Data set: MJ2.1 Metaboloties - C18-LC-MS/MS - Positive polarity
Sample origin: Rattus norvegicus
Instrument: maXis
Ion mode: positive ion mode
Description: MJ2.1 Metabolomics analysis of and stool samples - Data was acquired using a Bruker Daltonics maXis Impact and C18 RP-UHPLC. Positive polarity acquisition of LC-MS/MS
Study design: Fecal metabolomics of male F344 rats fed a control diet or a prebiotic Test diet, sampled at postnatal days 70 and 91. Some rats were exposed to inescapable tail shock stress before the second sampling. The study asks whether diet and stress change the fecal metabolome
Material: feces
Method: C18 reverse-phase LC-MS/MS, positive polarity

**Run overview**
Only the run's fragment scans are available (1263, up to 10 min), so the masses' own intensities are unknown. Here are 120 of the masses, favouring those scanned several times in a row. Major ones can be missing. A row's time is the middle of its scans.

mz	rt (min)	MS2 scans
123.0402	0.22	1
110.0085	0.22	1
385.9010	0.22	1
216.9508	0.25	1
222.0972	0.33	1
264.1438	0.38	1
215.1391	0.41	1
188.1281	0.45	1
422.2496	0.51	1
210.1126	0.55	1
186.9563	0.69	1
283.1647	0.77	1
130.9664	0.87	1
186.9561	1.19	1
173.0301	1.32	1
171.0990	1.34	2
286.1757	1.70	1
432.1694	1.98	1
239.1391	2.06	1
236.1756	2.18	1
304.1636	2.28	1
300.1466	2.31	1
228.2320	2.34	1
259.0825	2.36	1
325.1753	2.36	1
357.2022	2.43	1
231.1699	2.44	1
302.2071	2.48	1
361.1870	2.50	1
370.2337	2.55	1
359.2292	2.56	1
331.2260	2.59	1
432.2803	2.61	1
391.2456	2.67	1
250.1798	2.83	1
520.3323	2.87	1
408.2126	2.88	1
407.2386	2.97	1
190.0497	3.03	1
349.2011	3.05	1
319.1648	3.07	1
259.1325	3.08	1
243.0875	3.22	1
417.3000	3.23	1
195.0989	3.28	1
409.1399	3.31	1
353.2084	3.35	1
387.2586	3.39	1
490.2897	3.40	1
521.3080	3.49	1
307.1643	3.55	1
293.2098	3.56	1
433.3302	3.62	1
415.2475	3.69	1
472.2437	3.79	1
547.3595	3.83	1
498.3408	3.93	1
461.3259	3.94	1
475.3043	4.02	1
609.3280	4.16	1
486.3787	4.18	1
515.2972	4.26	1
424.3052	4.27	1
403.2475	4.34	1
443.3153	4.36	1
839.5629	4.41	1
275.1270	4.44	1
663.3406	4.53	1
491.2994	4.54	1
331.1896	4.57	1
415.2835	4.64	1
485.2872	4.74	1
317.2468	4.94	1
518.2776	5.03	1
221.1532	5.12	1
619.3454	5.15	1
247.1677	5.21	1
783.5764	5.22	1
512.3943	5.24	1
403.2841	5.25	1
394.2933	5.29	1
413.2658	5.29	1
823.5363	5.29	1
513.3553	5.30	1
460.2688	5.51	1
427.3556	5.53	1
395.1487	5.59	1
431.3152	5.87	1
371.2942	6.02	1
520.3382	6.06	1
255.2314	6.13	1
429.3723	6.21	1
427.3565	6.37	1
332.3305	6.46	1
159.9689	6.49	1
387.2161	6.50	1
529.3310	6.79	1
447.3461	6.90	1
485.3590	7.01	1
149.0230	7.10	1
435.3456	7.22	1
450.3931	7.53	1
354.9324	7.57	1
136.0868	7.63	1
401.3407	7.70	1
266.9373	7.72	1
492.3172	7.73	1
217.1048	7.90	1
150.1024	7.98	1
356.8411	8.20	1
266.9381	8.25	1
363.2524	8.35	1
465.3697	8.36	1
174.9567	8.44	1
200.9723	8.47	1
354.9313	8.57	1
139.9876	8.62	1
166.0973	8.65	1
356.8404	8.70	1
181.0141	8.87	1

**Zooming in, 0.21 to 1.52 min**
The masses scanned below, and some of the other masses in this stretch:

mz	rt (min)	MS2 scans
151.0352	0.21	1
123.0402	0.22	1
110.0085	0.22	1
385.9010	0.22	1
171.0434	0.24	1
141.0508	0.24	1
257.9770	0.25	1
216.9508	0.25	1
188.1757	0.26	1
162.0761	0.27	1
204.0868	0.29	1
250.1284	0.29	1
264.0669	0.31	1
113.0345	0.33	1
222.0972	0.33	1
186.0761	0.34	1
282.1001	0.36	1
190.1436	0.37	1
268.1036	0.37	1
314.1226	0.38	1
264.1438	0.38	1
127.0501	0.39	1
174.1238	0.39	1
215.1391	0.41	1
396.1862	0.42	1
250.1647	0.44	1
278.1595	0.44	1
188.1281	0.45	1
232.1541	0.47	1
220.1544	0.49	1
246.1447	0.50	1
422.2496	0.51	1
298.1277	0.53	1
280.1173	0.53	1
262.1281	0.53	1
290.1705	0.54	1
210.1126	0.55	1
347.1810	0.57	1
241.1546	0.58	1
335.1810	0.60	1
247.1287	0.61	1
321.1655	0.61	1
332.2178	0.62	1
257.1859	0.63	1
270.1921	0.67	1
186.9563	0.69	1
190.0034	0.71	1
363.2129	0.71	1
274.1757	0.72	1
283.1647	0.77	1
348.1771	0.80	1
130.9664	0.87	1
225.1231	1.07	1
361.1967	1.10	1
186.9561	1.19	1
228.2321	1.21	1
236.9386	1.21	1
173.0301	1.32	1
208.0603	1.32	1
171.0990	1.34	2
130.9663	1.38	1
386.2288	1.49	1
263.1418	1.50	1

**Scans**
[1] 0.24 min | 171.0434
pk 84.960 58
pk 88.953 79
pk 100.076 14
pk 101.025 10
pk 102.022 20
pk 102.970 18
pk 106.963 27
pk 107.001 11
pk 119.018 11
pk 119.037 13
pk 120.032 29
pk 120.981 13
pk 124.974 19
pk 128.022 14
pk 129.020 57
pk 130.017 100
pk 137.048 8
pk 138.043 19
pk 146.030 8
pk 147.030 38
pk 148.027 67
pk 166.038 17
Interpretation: Not annotated.

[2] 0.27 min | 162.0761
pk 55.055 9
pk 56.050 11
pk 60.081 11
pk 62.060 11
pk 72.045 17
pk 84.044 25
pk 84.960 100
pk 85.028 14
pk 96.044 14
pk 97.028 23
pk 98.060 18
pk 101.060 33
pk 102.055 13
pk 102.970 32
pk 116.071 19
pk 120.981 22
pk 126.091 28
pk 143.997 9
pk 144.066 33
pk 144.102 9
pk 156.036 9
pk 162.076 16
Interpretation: Composition C6H12NO4+; not identified further. Confidence 1.00. Likely class: Organooxygen compounds.
Peak formulas, by exact mass:
- 55.055 C4H7+
- 56.050 C3H6N+
- 60.081 C3H10N+
- 62.060 C2H8NO+
- 72.045 C3H6NO+
- 84.044 C4H6NO+
- 85.028 C4H5O2+
- 96.044 C5H6NO+
- 97.028 C5H5O2+
- 98.060 C5H8NO+
- 101.060 C5H9O2+
- 102.055 C4H8NO2+
- 116.071 C5H10NO2+
- 144.066 C6H10NO3+
- 162.076 precursor

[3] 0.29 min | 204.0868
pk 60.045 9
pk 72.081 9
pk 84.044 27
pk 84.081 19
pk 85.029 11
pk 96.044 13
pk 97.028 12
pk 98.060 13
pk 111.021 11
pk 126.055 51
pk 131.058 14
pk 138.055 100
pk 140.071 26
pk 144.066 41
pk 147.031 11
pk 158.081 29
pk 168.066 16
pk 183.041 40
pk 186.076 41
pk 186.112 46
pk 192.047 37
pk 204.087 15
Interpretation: [M+H-H2O]+ of C8H15NO6; probably N-acetylglucosamine, CC(=O)NC1C(O)OC(CO)C(O)C1O or a near isomer. Confidence 0.71. Likely class: Organooxygen compounds.
Structure candidates for C8H15NO6 [M+H-H2O]+, most likely first:
- N-acetylglucosamine, CC(=O)NC1C(O)OC(CO)C(O)C1O: 0.41
- N-Acetyl-D-Mannosamine, CC(=O)NC(C=O)C(O)C(O)C(O)CO: 0.05
- CC(=O)NC1C(O)C(O)OC(CO)C1O: 0.04
- other: 0.50
Peak formulas, by exact mass:
- 60.045 C2H6NO+
- 72.081 C4H10N+
- 84.044 C4H6NO+
- 84.081 C5H10N+
- 85.029 C4H5O2+
- 96.044 C5H6NO+
- 97.028 C5H5O2+
- 98.060 C5H8NO+
- 126.055 C6H8NO2+
- 138.055 C7H8NO2+
- 140.071 C7H10NO2+
- 144.066 C6H10NO3+
- 158.081 C7H12NO3+
- 168.066 C8H10NO3+
- 186.076 C8H12NO4+
- 204.087 precursor

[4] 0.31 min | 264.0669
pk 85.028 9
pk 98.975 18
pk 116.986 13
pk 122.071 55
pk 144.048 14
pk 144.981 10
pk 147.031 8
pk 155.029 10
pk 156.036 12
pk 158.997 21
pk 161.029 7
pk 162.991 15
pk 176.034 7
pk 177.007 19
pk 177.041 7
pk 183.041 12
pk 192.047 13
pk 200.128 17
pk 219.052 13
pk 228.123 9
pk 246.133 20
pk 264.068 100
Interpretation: By mass alone: 85.028 C4H5O2+.

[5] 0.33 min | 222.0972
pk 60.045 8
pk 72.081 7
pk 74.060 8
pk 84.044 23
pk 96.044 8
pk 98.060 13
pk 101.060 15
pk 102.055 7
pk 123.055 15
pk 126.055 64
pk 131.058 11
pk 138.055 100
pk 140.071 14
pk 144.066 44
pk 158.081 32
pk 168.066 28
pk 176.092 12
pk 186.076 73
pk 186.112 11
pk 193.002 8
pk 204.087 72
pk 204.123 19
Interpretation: Appears at about the same time as scan 3, and the two masses fit one molecule, C8H15NO6, as [M+H-H2O]+ there and [M+H]+ here. So this ion is probably C8H16NO6+.
Structure candidates for C8H15NO6 [M+H]+, most likely first:
- N-Acetyl-D-Mannosamine, CC(=O)NC(C=O)C(O)C(O)C(O)CO: 0.11
- N-acetylglucosamine, CC(=O)NC1C(O)OC(CO)C(O)C1O: 0.10
- CN(C=O)C1C(O)OC(CO)C(O)C1O: 0.04
- other: 0.75
Peak formulas, by exact mass:
- 60.045 C2H6NO+
- 72.081 C4H10N+
- 74.060 C3H8NO+
- 84.044 C4H6NO+
- 96.044 C5H6NO+
- 98.060 C5H8NO+
- 101.060 C5H9O2+
- 102.055 C4H8NO2+
- 126.055 C6H8NO2+
- 138.055 C7H8NO2+
- 140.071 C7H10NO2+
- 144.066 C6H10NO3+
- 158.081 C7H12NO3+
- 168.066 C8H10NO3+
- 176.092 C7H14NO4+
- 186.076 C8H12NO4+
- 204.087 C8H14NO5+

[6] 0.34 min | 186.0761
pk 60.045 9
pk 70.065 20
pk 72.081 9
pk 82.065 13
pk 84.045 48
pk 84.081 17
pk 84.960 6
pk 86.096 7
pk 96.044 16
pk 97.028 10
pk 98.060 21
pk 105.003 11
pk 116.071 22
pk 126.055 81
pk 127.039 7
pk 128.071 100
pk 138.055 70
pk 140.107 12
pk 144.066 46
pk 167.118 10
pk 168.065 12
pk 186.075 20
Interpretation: Elutes with scan 3, and the two masses fit one molecule, C8H15NO6, as [M+H-H2O]+ there and [M+H-2H2O]+ here. So this ion is probably C8H12NO4+.
Peak formulas, by exact mass:
- 60.045 C2H6NO+
- 70.065 C4H8N+
- 72.081 C4H10N+
- 82.065 C5H8N+
- 84.045 C4H6NO+
- 84.081 C5H10N+
- 86.096 C5H12N+
- 96.044 C5H6NO+
- 97.028 C5H5O2+
- 98.060 C5H8NO+
- 116.071 C5H10NO2+
- 126.055 C6H8NO2+
- 127.039 C6H7O3+
- 128.071 C6H10NO2+
- 138.055 C7H8NO2+
- 144.066 C6H10NO3+
- 168.065 C8H10NO3+
- 186.075 precursor

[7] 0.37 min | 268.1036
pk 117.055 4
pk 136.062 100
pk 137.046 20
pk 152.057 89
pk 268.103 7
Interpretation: Ion C10H14N5O4+, likely [M+H]+ of C10H13N5O4; structure open. Confidence 0.98. Likely class: Purine nucleosides.
Structure candidates for C10H13N5O4 [M+H]+, most likely first:
- 2'-Deoxyguanosine, N=c1nc(O)c2ncn(C3CC(O)C(CO)O3)c2[nH]1: 0.14
- other: 0.86
Peak formulas, by exact mass:
- 136.062 C5H6N5+
- 137.046 C5H5N4O+
- 152.057 C5H6N5O+
- 268.103 precursor

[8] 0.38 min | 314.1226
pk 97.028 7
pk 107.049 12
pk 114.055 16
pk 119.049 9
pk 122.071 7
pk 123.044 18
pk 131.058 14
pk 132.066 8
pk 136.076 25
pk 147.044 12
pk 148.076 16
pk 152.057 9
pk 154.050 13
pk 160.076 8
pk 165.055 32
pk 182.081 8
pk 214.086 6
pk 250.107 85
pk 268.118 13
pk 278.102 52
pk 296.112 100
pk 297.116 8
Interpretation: Ion C14H20NO7+, likely [M+H]+ of C14H19NO7; structure open. Confidence 1.00. Likely class: Carboxylic acids and derivatives.
Structure candidates for C14H19NO7 [M+H]+, most likely first:
- O=C(O)C(Cc1ccc(O)cc1)NCC1(O)OCC(O)C1O (in silico): 0.13
- O=C(O)C(Cc1ccc(O)cc1)NCC(=O)C(O)C(O)CO (in silico): 0.06
- other: 0.81
Peak formulas, by exact mass:
- 97.028 C5H5O2+
- 107.049 C7H7O+
- 114.055 C5H8NO2+
- 119.049 C8H7O+
- 123.044 C7H7O2+
- 132.066 C5H10NO3+
- 136.076 C8H10NO+
- 147.044 C9H7O2+
- 148.076 C9H10NO+
- 154.050 C7H8NO3+
- 160.076 C10H10NO+
- 165.055 C9H9O3+
- 182.081 C9H12NO3+
- 214.086 C13H12NO2+
- 250.107 C13H16NO4+
- 268.118 C13H18NO5+
- 278.102 C14H16NO5+
- 296.112 C14H18NO6+

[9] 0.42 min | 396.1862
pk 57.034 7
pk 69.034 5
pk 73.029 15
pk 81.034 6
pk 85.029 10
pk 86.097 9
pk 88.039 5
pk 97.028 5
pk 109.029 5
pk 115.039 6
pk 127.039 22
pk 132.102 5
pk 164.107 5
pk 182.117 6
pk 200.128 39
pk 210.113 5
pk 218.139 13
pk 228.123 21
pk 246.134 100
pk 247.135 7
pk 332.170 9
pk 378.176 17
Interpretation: Best ion formula, uncertain: C16H30NO10+. Confidence 0.81.
Peak formulas, by exact mass:
- 57.034 C3H5O+
- 69.034 C4H5O+
- 73.029 C3H5O2+
- 81.034 C5H5O+
- 85.029 C4H5O2+
- 86.097 C5H12N+
- 88.039 C3H6NO2+
- 97.028 C5H5O2+
- 109.029 C6H5O2+
- 115.039 C5H7O3+
- 127.039 C6H7O3+
- 132.102 C6H14NO2+
- 164.107 C10H14NO+
- 182.117 C10H16NO2+
- 200.128 C10H18NO3+
- 210.113 C11H16NO3+
- 218.139 C10H20NO4+
- 228.123 C11H18NO4+
- 246.134 C11H20NO5+
- 332.170 C15H26NO7+
- 378.176 C16H28NO9+

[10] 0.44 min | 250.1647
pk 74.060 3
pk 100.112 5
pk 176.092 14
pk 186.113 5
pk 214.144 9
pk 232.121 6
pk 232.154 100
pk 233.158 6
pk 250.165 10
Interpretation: Ion C11H24NO5+, likely [M+H]+ of C11H23NO5; structure open. Confidence 0.96. Likely class: Organooxygen compounds.
Structure candidates for C11H23NO5 [M+H]+, most likely first:
- 3,4,5,6-tetrahydroxy-2-(pentylamino)hexanal, CCCCCNC(C=O)C(O)C(O)C(O)CO: 0.09
- CC(C)CCNCC1OC(O)(CO)C(O)C1O: 0.04
- CC(C)CCNC(C=O)C(O)C(O)C(O)CO (in silico): 0.03
- other: 0.84
Peak formulas, by exact mass:
- 100.112 C6H14N+
- 176.092 C7H14NO4+
- 186.113 C9H16NO3+
- 214.144 C11H20NO3+
- 232.154 C11H22NO4+
- 250.165 precursor

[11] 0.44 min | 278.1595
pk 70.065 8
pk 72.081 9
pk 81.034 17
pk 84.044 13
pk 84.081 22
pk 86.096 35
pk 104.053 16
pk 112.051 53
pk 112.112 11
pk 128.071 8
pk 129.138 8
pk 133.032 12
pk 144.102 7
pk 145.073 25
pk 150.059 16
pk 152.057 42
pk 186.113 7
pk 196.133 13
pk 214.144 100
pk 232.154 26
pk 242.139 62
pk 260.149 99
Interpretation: Best ion formula, uncertain: C12H24NO6+. Confidence 0.54.
Peak formulas, by exact mass:
- 70.065 C4H8N+
- 72.081 C4H10N+
- 81.034 C5H5O+
- 84.044 C4H6NO+
- 84.081 C5H10N+
- 86.096 C5H12N+
- 112.112 C7H14N+
- 128.071 C6H10NO2+
- 144.102 C7H14NO2+
- 186.113 C9H16NO3+
- 196.133 C11H18NO2+
- 214.144 C11H20NO3+
- 232.154 C11H22NO4+
- 242.139 C12H20NO4+
- 260.149 C12H22NO5+

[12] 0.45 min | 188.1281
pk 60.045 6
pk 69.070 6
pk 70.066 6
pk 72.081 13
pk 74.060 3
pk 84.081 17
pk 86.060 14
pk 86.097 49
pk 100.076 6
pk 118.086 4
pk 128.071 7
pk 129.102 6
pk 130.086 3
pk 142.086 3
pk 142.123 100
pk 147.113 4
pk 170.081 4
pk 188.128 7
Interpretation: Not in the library, but it fragments like 2-methyl-2-(piperidin-1-yl)propanoic acid (CC(C)(C(=O)O)N1CCCCC1) offset by +15.9949 = +O. Formula C9H17NO3, [M+H]+. The link is tentative.
Peak formulas, by exact mass:
- 60.045 C2H6NO+
- 69.070 C5H9+
- 70.066 C4H8N+
- 74.060 C3H8NO+
- 84.081 C5H10N+
- 86.060 C4H8NO+
- 86.097 C5H12N+
- 100.076 C5H10NO+
- 142.123 C8H16NO+
- 188.128 precursor

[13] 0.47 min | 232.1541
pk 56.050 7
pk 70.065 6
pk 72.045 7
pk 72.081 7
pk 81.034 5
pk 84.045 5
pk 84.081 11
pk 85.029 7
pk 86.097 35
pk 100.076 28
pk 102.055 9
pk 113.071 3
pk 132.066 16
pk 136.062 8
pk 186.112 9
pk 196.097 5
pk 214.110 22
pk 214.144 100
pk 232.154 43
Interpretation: Appears at about the same time as scan 10, and the two masses fit one molecule, C11H23NO5, as [M+H]+ there and [M+H-H2O]+ here. The ion is then C11H22NO4+.
Peak formulas, by exact mass:
- 56.050 C3H6N+
- 70.065 C4H8N+
- 72.045 C3H6NO+
- 72.081 C4H10N+
- 81.034 C5H5O+
- 84.045 C4H6NO+
- 84.081 C5H10N+
- 85.029 C4H5O2+
- 86.097 C5H12N+
- 100.076 C5H10NO+
- 102.055 C4H8NO2+
- 132.066 C5H10NO3+
- 186.112 C9H16NO3+
- 214.144 C11H20NO3+
- 232.154 precursor

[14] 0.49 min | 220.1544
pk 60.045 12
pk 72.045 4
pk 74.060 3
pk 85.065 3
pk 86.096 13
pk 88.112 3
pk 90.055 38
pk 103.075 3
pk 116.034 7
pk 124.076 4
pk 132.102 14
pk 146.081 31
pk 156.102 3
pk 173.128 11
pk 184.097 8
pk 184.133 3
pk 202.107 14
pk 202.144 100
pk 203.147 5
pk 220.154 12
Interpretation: Ion C10H22NO4+, likely [M+H]+ of C10H21NO4; structure open. Confidence 0.96.
Peak formulas, by exact mass:
- 60.045 C2H6NO+
- 72.045 C3H6NO+
- 86.096 C5H12N+
- 90.055 C3H8NO2+
- 116.034 C4H6NO3+
- 132.102 C6H14NO2+
- 146.081 C6H12NO3+
- 202.144 C10H20NO3+
- 220.154 precursor

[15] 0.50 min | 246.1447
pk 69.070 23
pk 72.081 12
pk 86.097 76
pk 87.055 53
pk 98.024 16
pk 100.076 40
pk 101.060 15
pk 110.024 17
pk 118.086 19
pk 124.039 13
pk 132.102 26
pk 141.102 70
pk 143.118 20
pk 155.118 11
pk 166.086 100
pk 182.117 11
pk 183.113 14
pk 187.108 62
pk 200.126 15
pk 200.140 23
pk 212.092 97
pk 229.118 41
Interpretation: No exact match. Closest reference: aspartylleucine, CC(C)CC(NC(=O)C(N)CC(=O)O)C(=O)O ([M+H]+ 247.1288), shifted by -0.9840 (+HN -O). So [M+H]+ of C10H19N3O4. Treat the relationship as a lead only.
Peak formulas, by exact mass:
- 69.070 C5H9+
- 72.081 C4H10N+
- 86.097 C5H12N+
- 87.055 C3H7N2O+
- 98.024 C4H4NO2+
- 110.024 C5H4NO2+
- 124.039 C6H6NO2+
- 132.102 C6H14NO2+
- 141.102 C7H13N2O+
- 143.118 C7H15N2O+
- 155.118 C8H15N2O+
- 166.086 C9H12NO2+
- 183.113 C9H15N2O2+
- 187.108 C8H15N2O3+
- 200.140 C9H18N3O2+
- 229.118 C10H17N2O4+

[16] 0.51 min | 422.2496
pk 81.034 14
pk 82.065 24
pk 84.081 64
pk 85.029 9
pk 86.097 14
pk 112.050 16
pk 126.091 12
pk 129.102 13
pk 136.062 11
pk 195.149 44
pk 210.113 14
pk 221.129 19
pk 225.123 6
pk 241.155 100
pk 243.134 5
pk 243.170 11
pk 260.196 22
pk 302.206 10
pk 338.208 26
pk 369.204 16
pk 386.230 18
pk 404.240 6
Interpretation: Ion C18H36N3O8+, likely [M+H]+ of C18H35N3O8; structure open. Confidence 0.78. Likely class: Carboxylic acids and derivatives.
Peak formulas, by exact mass:
- 81.034 C5H5O+
- 82.065 C5H8N+
- 84.081 C5H10N+
- 85.029 C4H5O2+
- 86.097 C5H12N+
- 112.050 C4H6N3O+
- 126.091 C7H12NO+
- 129.102 C6H13N2O+
- 195.149 C11H19N2O+
- 210.113 C11H16NO3+
- 221.129 C12H17N2O2+
- 225.123 C11H17N2O3+
- 241.155 C12H21N2O3+
- 243.134 C11H19N2O4+
- 243.170 C12H23N2O3+
- 260.196 C12H26N3O3+
- 338.208 C17H28N3O4+
- 386.230 C18H32N3O6+
- 404.240 C18H34N3O7+

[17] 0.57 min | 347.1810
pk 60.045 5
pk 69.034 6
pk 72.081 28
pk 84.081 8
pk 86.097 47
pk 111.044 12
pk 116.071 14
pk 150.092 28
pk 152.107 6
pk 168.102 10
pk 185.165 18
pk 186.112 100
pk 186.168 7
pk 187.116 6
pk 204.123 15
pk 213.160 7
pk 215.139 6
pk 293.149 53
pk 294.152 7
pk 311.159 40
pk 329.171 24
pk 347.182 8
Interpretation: Ion C15H27N2O7+, likely [M+H]+ of C15H26N2O7; structure open. Confidence 0.75. Likely class: Carboxylic acids and derivatives.
Peak formulas, by exact mass:
- 60.045 C2H6NO+
- 69.034 C4H5O+
- 72.081 C4H10N+
- 84.081 C5H10N+
- 86.097 C5H12N+
- 111.044 C6H7O2+
- 116.071 C5H10NO2+
- 150.092 C9H12NO+
- 152.107 C9H14NO+
- 168.102 C9H14NO2+
- 185.165 C10H21N2O+
- 186.112 C9H16NO3+
- 204.123 C9H18NO4+
- 213.160 C11H21N2O2+
- 215.139 C10H19N2O3+
- 293.149 C15H21N2O4+
- 311.159 C15H23N2O5+
- 329.171 C15H25N2O6+
- 347.182 precursor

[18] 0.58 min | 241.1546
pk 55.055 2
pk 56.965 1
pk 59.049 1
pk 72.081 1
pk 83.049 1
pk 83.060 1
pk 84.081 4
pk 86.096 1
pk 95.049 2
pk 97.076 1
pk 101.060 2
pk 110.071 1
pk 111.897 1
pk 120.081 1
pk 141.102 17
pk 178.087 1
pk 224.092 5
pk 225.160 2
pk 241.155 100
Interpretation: Composition C12H21N2O3+; not identified further. Confidence 0.99.
Peak formulas, by exact mass:
- 55.055 C4H7+
- 72.081 C4H10N+
- 83.049 C5H7O+
- 83.060 C4H7N2+
- 84.081 C5H10N+
- 86.096 C5H12N+
- 95.049 C6H7O+
- 97.076 C5H9N2+
- 101.060 C5H9O2+
- 120.081 C8H10N+
- 141.102 C7H13N2O+
- 178.087 C10H12NO2+
- 241.155 precursor

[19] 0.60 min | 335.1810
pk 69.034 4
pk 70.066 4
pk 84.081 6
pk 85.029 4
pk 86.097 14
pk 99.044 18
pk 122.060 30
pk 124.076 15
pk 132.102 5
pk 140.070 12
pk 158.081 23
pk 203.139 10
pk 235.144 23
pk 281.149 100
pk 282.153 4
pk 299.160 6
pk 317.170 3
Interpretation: Best ion formula, uncertain: C14H27N2O7+. Confidence 0.72.
Peak formulas, by exact mass:
- 84.081 C5H10N+
- 85.029 C4H5O2+
- 86.097 C5H12N+
- 99.044 C5H7O2+
- 122.060 C7H8NO+
- 124.076 C7H10NO+
- 132.102 C6H14NO2+
- 140.070 C7H10NO2+
- 158.081 C7H12NO3+
- 203.139 C9H19N2O3+
- 235.144 C13H19N2O2+
- 281.149 C14H21N2O4+
- 299.160 C14H23N2O5+

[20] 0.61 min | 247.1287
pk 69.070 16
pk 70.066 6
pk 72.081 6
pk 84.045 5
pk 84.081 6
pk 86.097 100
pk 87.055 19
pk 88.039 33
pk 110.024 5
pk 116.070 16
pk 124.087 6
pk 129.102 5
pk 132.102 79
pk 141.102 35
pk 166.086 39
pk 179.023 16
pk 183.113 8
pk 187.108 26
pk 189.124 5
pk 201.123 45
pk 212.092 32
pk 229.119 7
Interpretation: [M+H]+, C10H18N2O5, CC(C)CC(NC(=O)C(N)CC(=O)O)C(=O)O, aspartylleucine [level 2] Isomers are not excluded.
Peak formulas, by exact mass:
- 69.070 C5H9+
- 70.066 C4H8N+
- 72.081 C4H10N+
- 84.045 C4H6NO+
- 84.081 C5H10N+
- 86.097 C5H12N+
- 87.055 C3H7N2O+
- 88.039 C3H6NO2+
- 110.024 C5H4NO2+
- 116.070 C5H10NO2+
- 129.102 C6H13N2O+
- 132.102 C6H14NO2+
- 141.102 C7H13N2O+
- 166.086 C9H12NO2+
- 183.113 C9H15N2O2+
- 187.108 C8H15N2O3+
- 189.124 C8H17N2O3+
- 201.123 C9H17N2O3+
- 212.092 C10H14NO4+

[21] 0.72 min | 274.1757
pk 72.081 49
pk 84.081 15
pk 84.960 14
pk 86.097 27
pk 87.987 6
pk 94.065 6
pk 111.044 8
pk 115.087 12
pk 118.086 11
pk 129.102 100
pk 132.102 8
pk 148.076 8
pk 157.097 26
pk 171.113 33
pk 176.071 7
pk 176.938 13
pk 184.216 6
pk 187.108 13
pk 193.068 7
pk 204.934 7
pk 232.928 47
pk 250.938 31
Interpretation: Ion C12H24N3O4+, likely [M+H]+ of C12H23N3O4; structure open. This scan alone may not settle the call. Confidence 0.87.
Peak formulas, by exact mass:
- 72.081 C4H10N+
- 84.081 C5H10N+
- 86.097 C5H12N+
- 94.065 C6H8N+
- 111.044 C6H7O2+
- 115.087 C5H11N2O+
- 118.086 C5H12NO2+
- 129.102 C6H13N2O+
- 132.102 C6H14NO2+
- 148.076 C9H10NO+
- 157.097 C7H13N2O2+
- 171.113 C8H15N2O2+
- 187.108 C8H15N2O3+

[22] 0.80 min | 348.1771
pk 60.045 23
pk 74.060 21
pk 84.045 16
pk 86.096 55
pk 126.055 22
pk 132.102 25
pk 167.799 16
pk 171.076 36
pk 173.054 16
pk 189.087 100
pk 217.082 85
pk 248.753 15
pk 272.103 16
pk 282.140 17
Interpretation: Ion C14H26N3O7+, likely [M+H]+ of C14H25N3O7; structure open. Confidence 0.96. Likely class: Polypeptides.
Peak formulas, by exact mass:
- 60.045 C2H6NO+
- 74.060 C3H8NO+
- 84.045 C4H6NO+
- 86.096 C5H12N+
- 126.055 C6H8NO2+
- 132.102 C6H14NO2+
- 171.076 C7H11N2O3+
- 189.087 C7H13N2O4+
- 217.082 C8H13N2O5+

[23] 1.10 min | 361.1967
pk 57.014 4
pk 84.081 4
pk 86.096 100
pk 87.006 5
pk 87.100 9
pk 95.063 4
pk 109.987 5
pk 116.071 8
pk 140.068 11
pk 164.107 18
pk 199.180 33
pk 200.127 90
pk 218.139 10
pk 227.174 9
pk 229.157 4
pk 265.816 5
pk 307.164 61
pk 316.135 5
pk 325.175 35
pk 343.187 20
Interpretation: Ion C16H29N2O7+, likely [M+H]+ of C16H28N2O7; structure open. Confidence 0.86. Likely class: Carboxylic acids and derivatives.
Peak formulas, by exact mass:
- 86.096 C5H12N+
- 109.987 C4NO3+
- 116.071 C5H10NO2+
- 164.107 C10H14NO+
- 199.180 C11H23N2O+
- 200.127 C10H18NO3+
- 218.139 C10H20NO4+
- 227.174 C12H23N2O2+
- 325.175 C16H25N2O5+
- 343.187 C16H27N2O6+

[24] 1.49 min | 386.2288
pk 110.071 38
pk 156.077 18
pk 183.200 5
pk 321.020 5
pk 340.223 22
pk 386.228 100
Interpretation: Best ion formula, uncertain: C18H32N3O6+. Confidence 0.62. Likely class: Carboxylic acids and derivatives.
Peak formulas, by exact mass:
- 110.071 C5H8N3+
- 156.077 C6H10N3O2+
- 340.223 C17H30N3O4+
- 386.228 precursor

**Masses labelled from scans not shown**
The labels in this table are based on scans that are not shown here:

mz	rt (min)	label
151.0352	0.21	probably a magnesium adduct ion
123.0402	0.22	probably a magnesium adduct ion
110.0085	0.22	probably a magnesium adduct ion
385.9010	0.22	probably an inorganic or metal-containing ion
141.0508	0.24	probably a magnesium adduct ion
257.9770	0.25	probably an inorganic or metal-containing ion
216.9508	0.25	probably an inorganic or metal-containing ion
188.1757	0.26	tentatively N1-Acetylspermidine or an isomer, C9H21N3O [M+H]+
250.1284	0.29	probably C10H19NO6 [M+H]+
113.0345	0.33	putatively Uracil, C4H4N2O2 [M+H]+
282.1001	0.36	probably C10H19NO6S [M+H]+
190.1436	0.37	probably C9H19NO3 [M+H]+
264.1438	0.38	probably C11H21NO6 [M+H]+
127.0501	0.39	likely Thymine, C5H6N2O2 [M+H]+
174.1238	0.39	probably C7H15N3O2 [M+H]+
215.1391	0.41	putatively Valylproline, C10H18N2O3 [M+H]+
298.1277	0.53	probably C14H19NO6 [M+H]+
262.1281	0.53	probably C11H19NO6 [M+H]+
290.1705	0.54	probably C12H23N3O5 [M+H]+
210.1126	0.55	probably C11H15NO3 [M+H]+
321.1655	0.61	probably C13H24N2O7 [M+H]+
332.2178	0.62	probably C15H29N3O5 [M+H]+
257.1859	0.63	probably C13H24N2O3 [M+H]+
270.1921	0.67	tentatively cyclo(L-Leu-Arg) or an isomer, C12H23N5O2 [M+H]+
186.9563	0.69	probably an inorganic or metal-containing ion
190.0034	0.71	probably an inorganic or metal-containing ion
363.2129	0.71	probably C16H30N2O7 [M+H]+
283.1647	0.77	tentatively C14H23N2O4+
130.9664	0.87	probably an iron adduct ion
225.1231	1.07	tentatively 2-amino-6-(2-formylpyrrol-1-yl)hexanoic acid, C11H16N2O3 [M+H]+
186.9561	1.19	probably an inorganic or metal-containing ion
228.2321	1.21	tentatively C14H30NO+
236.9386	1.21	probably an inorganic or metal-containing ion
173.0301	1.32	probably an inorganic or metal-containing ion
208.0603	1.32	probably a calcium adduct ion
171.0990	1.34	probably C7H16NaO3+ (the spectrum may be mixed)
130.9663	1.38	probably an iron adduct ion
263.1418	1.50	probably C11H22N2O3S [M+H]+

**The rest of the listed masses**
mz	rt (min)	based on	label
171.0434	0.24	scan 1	not assigned
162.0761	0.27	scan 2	C6H12NO4+
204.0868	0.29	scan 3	likely N-acetylglucosamine or an isomer, C8H15NO6 [M+H-H2O]+
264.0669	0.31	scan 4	not assigned
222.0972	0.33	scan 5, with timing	probably [M+H]+ of the molecule that gives 204.0868 (likely N-acetylglucosamine or an isomer)
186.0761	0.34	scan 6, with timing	probably [M+H-2H2O]+ of the molecule that gives 204.0868 (likely N-acetylglucosamine or an isomer)
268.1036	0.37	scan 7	probably C10H13N5O4 [M+H]+
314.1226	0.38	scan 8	probably C14H19NO7 [M+H]+
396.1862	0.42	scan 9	tentatively C16H30NO10+
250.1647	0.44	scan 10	probably C11H23NO5 [M+H]+
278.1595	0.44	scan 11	tentatively C12H24NO6+
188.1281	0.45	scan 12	probably C9H17NO3 [M+H]+
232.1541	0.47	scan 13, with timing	probably [M+H-H2O]+ of the molecule that gives 250.1647 (C11H23NO5)
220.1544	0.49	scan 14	probably C10H21NO4 [M+H]+
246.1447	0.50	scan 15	probably C10H19N3O4 [M+H]+
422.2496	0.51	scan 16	probably C18H35N3O8 [M+H]+
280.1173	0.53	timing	probably [M+H-H2O]+ of the molecule that gives 298.1277 (C14H19NO6)
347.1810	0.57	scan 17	probably C15H26N2O7 [M+H]+
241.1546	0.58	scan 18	C12H21N2O3+
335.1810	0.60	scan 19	tentatively C14H27N2O7+
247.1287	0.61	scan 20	putatively aspartylleucine or an isomer, C10H18N2O5 [M+H]+
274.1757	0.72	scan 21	probably C12H23N3O4 [M+H]+
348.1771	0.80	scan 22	probably C14H25N3O7 [M+H]+
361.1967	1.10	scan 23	probably C16H28N2O7 [M+H]+
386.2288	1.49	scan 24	tentatively C18H32N3O6+

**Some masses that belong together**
- At 0.29 min, 3 masses probably come from one molecule, likely N-acetylglucosamine or an isomer (C8H15NO6): 204.0868 [M+H-H2O]+, 222.0972 [M+H]+ and 186.0761 [M+H-2H2O]+.
- At 0.44 min, 2 masses probably come from one molecule, C11H23NO5: 250.1647 [M+H]+ and 232.1541 [M+H-H2O]+.
- At 0.53 min, 2 masses probably come from one molecule, C14H19NO6: 298.1277 [M+H]+ and 280.1173 [M+H-H2O]+.